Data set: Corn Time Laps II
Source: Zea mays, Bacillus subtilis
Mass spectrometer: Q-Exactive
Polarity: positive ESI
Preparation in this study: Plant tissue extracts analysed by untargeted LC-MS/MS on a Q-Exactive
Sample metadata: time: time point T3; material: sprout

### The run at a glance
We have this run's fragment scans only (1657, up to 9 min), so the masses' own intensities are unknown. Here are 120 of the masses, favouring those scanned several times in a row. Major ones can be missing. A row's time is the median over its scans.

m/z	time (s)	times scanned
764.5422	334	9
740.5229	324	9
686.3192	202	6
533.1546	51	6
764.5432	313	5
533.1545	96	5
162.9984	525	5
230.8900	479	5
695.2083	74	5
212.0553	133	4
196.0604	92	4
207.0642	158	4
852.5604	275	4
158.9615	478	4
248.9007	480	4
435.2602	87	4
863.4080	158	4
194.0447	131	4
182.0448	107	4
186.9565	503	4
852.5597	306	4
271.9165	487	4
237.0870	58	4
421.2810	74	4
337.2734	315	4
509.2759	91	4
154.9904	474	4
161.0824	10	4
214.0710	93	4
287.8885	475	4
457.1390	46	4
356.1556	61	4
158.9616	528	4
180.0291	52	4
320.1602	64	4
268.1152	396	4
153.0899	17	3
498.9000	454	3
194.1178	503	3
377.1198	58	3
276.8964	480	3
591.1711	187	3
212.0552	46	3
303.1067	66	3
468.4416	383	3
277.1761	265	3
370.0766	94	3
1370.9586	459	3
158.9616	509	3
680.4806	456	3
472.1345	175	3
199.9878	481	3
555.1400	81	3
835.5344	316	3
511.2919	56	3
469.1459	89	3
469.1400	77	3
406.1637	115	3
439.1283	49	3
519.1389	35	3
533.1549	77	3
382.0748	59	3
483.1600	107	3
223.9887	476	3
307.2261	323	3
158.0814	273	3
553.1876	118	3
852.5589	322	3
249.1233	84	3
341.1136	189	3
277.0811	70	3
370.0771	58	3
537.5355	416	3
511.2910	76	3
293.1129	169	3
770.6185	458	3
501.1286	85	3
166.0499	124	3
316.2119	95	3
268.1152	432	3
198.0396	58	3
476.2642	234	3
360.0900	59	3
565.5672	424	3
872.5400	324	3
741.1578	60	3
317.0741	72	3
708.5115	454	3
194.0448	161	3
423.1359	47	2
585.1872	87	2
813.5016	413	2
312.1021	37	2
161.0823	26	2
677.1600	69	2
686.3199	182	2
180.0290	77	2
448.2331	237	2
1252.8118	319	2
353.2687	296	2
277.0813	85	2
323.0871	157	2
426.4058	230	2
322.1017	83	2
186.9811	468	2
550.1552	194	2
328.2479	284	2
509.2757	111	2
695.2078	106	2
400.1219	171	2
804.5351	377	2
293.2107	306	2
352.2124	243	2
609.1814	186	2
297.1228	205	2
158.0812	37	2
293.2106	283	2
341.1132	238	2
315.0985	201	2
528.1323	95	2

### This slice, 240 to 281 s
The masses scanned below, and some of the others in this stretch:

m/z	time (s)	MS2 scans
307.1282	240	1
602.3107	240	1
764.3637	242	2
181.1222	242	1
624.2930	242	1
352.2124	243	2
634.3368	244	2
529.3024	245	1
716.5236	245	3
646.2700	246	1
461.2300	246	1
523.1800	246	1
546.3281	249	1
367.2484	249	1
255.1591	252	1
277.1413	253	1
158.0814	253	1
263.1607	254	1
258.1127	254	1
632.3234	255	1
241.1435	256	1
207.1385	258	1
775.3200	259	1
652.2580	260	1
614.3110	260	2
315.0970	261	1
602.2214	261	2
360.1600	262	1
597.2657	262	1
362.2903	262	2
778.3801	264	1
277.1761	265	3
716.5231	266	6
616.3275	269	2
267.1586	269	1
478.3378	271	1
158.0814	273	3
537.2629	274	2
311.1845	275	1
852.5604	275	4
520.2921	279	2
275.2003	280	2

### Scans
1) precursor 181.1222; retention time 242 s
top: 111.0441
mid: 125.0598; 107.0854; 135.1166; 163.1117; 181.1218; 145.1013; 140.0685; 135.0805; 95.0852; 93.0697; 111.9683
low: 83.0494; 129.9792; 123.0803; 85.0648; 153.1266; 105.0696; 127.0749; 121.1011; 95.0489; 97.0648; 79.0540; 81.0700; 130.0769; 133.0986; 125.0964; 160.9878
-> Ion C11H17O2+, likely [M+H]+ of C11H16O2; structure open.
Peaks:
  m/z 83.0494 C5H7O+ (loss of C6H10O)
  m/z 93.0697 C7H9+ (loss of C4H8O2)
  m/z 95.0852 C7H11+ (loss of C4H6O2)
  m/z 107.0854 C8H11+ (loss of C3H6O2)
  m/z 111.0441 C6H7O2+ (loss of C5H10)
  m/z 125.0598 C7H9O2+ (loss of C4H8)
  m/z 135.0805 C9H11O+ (loss of C2H6O)
  m/z 135.1166 C10H15+ (loss of CH2O2)
  m/z 145.1013 C11H13+ (loss of 2 H2O)
  m/z 163.1117 C11H15O+ (loss of H2O)
  m/z 181.1218 C11H17O2+ precursor

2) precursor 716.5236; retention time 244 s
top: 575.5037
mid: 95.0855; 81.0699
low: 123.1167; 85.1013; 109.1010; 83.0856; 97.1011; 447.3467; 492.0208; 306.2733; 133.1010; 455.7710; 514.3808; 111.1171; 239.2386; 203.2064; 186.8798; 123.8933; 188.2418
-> phosphatidylethanolamine; PE 34:2; C39H74NO8P; [M+H]+.
Peaks:
  m/z 81.0699 C6H9+
  m/z 83.0856 C6H11+
  m/z 85.1013 C6H13+
  m/z 95.0855 C7H11+
  m/z 109.1010 C8H13+
  m/z 123.1167 C9H15+
  m/z 575.5037 C37H67O4+

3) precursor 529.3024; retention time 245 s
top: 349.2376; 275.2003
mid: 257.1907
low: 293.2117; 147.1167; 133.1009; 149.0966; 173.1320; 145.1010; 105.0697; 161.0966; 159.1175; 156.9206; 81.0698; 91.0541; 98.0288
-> Ion C27H45O10+, likely [M+H]+ of C27H44O10; structure open. Likely class: Fatty Acyls.
Chance of each structure for C27H44O10 [M+H]+:
  CCC=CCC1C(=O)C=CC1CCCCCCCC(=O)OCC(O)COC1OC(CO)C(O)C(O)C1O: 0.13
  something else: 0.87
Peaks:
  m/z 133.1009 C10H13+
  m/z 147.1167 C11H15+
  m/z 149.0966 C10H13O+
  m/z 257.1907 C18H25O+
  m/z 275.2003 C18H27O2+
  m/z 293.2117 C18H29O3+
  m/z 349.2376 C21H33O4+

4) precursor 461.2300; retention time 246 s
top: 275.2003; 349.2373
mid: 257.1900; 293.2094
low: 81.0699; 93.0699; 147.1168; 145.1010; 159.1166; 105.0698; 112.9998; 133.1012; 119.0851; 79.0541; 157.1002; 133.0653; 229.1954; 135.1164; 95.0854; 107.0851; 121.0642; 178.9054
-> Formula candidates: C22H38O8P+, score 0.69; C27H34NaO5+, score 0.11. The first would be C22H37O8P as [M+H]+. If C22H38O8P+: assigned ions: 349.2373 C21H33O4+, 275.2003 C18H27O2+, 257.1900 C18H25O+, 229.1954 C17H25+, 159.1166 C12H15+, 157.1002 C12H13+, 147.1168 C11H15+, 145.1010 C11H13+, 135.1164 C10H15+, 133.1012 C10H13+, 133.0653 C9H9O+, 119.0851 C9H11+, 112.9998 CH6O4P+, 107.0851 C8H11+, 105.0698 C8H9+, 95.0854 C7H11+, 93.0699 C7H9+, 81.0699 C6H9+, 79.0541 C6H7+.

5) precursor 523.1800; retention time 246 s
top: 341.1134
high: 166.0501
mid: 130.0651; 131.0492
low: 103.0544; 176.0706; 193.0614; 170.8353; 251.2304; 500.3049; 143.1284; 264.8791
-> Small ions: 130.0651 C9H8N+, 103.0544 C8H7+.

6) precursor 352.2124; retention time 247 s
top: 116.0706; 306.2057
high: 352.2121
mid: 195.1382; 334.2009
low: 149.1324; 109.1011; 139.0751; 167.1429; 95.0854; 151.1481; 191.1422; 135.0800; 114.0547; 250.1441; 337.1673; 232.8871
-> Ion C19H30NO5+, likely [M+H]+ of C19H29NO5; structure open.
Peaks:
  m/z 109.1011 C8H13+
  m/z 116.0706 C5H10NO2+
  m/z 149.1324 C11H17+
  m/z 195.1382 C12H19O2+
  m/z 306.2057 C18H28NO3+ (loss of CH2O2)
  m/z 334.2009 C19H28NO4+ (loss of H2O)
  m/z 352.2121 C19H30NO5+ precursor

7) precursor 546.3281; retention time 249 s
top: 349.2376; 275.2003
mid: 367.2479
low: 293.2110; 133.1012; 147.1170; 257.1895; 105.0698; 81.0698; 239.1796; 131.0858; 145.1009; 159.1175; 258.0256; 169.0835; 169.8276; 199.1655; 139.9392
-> Comes out with scan 3, and the two masses fit one molecule, C27H44O10, as [M+H]+ there and [M+NH4]+ here. The ion is then C27H48NO10+.
Peaks:
  m/z 133.1012 C10H13+
  m/z 147.1170 C11H15+
  m/z 257.1895 C18H25O+
  m/z 275.2003 C18H27O2+
  m/z 293.2110 C18H29O3+
  m/z 349.2376 C21H33O4+
  m/z 367.2479 C21H35O5+

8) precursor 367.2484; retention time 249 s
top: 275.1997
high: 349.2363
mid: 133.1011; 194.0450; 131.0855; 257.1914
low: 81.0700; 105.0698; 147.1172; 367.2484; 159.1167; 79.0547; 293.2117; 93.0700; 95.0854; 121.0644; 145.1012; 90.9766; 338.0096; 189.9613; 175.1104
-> The ion is C21H35O5+.
Peaks:
  m/z 79.0547 C6H7+
  m/z 81.0700 C6H9+
  m/z 93.0700 C7H9+
  m/z 95.0854 C7H11+
  m/z 105.0698 C8H9+
  m/z 121.0644 C8H9O+
  m/z 131.0855 C10H11+
  m/z 133.1011 C10H13+
  m/z 145.1012 C11H13+
  m/z 147.1172 C11H15+
  m/z 159.1167 C12H15+
  m/z 275.1997 C18H27O2+ (loss of C3H8O3)
  m/z 293.2117 C18H29O3+ (loss of C3H6O2)
  m/z 349.2363 C21H33O4+ (loss of H2O)
  m/z 367.2484 C21H35O5+ precursor

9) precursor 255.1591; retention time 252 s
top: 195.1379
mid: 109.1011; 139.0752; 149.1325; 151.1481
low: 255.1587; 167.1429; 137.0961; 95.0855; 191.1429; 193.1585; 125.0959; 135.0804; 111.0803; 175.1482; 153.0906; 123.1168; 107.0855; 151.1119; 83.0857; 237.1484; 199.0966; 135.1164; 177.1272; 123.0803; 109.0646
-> The ion is C14H23O4+.
Peaks:
  m/z 95.0855 C7H11+
  m/z 109.1011 C8H13+
  m/z 137.0961 C9H13O+
  m/z 139.0752 C8H11O2+
  m/z 149.1325 C11H17+
  m/z 151.1481 C11H19+
  m/z 167.1429 C11H19O+ (loss of C3H4O3)
  m/z 191.1429 C13H19O+ (loss of CH2O2 + H2O)
  m/z 195.1379 C12H19O2+ (loss of C2H4O2)
  m/z 255.1587 C14H23O4+ precursor

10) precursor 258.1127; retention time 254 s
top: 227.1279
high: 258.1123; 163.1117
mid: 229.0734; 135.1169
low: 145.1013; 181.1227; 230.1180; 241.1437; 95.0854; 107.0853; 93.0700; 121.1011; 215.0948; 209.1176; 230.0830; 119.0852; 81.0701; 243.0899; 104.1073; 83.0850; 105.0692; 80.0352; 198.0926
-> Small ions: 163.1117 C11H15O+, 145.1013 C11H13+, 107.0853 C8H11+, 95.0854 C7H11+.

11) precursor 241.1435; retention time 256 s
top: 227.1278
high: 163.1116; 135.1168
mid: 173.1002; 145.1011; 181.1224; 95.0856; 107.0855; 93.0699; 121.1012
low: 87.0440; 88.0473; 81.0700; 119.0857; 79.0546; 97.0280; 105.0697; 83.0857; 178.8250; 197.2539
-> Ion C13H21O4+, likely [M+H]+ of C13H20O4; structure open.
Peaks:
  m/z 87.0440 C4H7O2+
  m/z 93.0699 C7H9+
  m/z 95.0856 C7H11+
  m/z 107.0855 C8H11+
  m/z 121.1012 C9H13+
  m/z 135.1168 C10H15+
  m/z 145.1011 C11H13+
  m/z 163.1116 C11H15O+ (loss of C2H6O3)
  m/z 181.1224 C11H17O2+ (loss of C2H4O2)
  m/z 227.1278 C12H19O4+ (loss of CH2)

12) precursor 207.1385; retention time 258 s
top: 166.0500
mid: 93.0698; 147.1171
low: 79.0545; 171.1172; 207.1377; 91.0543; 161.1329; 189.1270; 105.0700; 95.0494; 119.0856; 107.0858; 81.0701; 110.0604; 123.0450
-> The ion is C13H19O2+. Much of the strong signal is not assigned to this ion.

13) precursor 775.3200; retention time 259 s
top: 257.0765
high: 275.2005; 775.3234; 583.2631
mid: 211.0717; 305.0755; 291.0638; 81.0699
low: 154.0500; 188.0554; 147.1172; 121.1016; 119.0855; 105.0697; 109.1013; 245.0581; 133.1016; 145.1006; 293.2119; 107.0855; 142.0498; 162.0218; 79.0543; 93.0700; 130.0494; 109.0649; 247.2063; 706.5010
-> Small ions: 154.0500 C7H8NO3+, 147.1172 C11H15+, 145.1006 C11H13+, 142.0498 C6H8NO3+, 133.1016 C10H13+, 130.0494 C5H8NO3+, 121.1016 C9H13+, 119.0855 C9H11+, 109.1013 C8H13+, 109.0649 C7H9O+, 107.0855 C8H11+, 105.0697 C8H9+, 93.0700 C7H9+, 81.0699 C6H9+, 79.0543 C6H7+.

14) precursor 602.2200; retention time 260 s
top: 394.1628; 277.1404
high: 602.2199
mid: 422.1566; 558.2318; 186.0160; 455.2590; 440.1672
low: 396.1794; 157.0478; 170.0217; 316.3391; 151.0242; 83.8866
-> Ion C28H37NNaO12+, likely [M+Na]+ of C28H37NO12; structure open.
Peaks:
  m/z 186.0160 C8H5NNaO3+
  m/z 277.1404 C14H22NaO4+
  m/z 394.1628 C21H25NNaO5+
  m/z 422.1566 C22H25NNaO6+
  m/z 440.1672 C22H27NNaO7+
  m/z 558.2318 C27H37NNaO10+ (loss of CO2)
  m/z 602.2199 C28H37NNaO12+ precursor

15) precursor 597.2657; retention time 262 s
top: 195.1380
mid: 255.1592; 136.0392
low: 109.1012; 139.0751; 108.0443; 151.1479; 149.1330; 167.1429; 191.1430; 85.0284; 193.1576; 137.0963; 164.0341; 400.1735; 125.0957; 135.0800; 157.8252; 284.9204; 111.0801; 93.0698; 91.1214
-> Comes out with scan 14, and the two masses fit one molecule, C28H37NO12, as [M+Na]+ there and [M+NH4]+ here. So this ion is probably C28H41N2O12+.
Peaks:
  m/z 108.0443 C6H6NO+
  m/z 109.1012 C8H13+
  m/z 136.0392 C7H6NO2+
  m/z 139.0751 C8H11O2+
  m/z 149.1330 C11H17+
  m/z 151.1479 C11H19+
  m/z 195.1380 C12H19O2+
  m/z 255.1592 C14H23O4+

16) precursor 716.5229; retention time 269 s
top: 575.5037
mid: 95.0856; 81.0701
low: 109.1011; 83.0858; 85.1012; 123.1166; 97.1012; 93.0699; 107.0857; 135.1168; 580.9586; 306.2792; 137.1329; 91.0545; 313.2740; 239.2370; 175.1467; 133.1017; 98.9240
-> [M+H]+ of PE 34:2, C39H74NO8P (rule-based lipid annotation).
Peaks:
  m/z 81.0701 C6H9+
  m/z 83.0858 C6H11+
  m/z 85.1012 C6H13+
  m/z 95.0856 C7H11+
  m/z 109.1011 C8H13+
  m/z 575.5037 C37H67O4+

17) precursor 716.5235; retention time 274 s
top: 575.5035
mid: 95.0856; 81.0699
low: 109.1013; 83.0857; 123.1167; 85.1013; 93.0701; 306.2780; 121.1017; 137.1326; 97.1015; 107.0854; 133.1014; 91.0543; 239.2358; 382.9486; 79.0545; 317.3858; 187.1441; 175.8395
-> Level 3: PE 34:2 | C39H74NO8P | [M+H]+.
Peaks:
  m/z 81.0699 C6H9+
  m/z 83.0857 C6H11+
  m/z 85.1013 C6H13+
  m/z 95.0856 C7H11+
  m/z 109.1013 C8H13+
  m/z 123.1167 C9H15+
  m/z 575.5035 C37H67O4+

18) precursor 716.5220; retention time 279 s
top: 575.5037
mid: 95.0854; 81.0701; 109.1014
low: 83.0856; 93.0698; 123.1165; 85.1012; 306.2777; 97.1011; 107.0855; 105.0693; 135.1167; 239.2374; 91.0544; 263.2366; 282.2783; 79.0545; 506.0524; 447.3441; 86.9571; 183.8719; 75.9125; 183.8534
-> [M+H]+ of PE 34:2, C39H74NO8P (rule-based lipid annotation).
Peaks:
  m/z 81.0701 C6H9+
  m/z 83.0856 C6H11+
  m/z 85.1012 C6H13+
  m/z 93.0698 C7H9+
  m/z 95.0854 C7H11+
  m/z 97.1011 C7H13+
  m/z 109.1014 C8H13+
  m/z 123.1165 C9H15+
  m/z 575.5037 C37H67O4+

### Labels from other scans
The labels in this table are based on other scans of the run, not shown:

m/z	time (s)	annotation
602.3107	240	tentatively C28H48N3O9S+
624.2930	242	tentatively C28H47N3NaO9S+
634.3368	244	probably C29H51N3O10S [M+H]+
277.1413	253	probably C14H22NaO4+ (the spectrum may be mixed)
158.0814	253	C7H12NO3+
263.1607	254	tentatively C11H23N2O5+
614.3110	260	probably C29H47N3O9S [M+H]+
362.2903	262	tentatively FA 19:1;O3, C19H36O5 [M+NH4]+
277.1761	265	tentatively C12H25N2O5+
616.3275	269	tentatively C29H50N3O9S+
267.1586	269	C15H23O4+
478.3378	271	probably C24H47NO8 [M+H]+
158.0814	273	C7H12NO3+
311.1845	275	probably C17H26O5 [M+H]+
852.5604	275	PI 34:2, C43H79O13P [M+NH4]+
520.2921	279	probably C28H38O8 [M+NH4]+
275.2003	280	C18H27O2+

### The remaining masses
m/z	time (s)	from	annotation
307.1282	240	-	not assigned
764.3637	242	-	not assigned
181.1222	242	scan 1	probably C11H16O2 [M+H]+
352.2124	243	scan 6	probably C19H29NO5 [M+H]+
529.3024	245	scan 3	probably C27H44O10 [M+H]+
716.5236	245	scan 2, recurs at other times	PE 34:2, C39H74NO8P [M+H]+ (perhaps background, or a peak's tail)
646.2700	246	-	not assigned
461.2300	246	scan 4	not assigned
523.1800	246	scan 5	not assigned
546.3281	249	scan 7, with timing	probably [M+NH4]+ of the molecule that gives 529.3024 (C27H44O10)
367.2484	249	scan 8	C21H35O5+
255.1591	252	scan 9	C14H23O4+
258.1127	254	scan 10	not assigned
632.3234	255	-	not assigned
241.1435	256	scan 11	probably C13H20O4 [M+H]+
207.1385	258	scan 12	probably C13H19O2+ (the spectrum may be mixed)
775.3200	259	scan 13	not assigned
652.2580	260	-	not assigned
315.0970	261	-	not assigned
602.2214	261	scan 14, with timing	probably [M+Na]+ of the molecule that gives 597.2657 (C28H37NO12)
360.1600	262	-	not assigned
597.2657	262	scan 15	probably C28H37NO12 [M+NH4]+
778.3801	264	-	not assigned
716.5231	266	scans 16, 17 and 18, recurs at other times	PE 34:2, C39H74NO8P [M+H]+ (perhaps background, or a peak's tail)
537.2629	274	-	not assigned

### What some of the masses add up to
- At 245 s, 2 masses probably come from one molecule, C27H44O10: 529.3024 [M+H]+ and 546.3281 [M+NH4]+.
- At 262 s, 2 masses probably come from one molecule, C28H37NO12: 597.2657 [M+NH4]+ and 602.2214 [M+Na]+.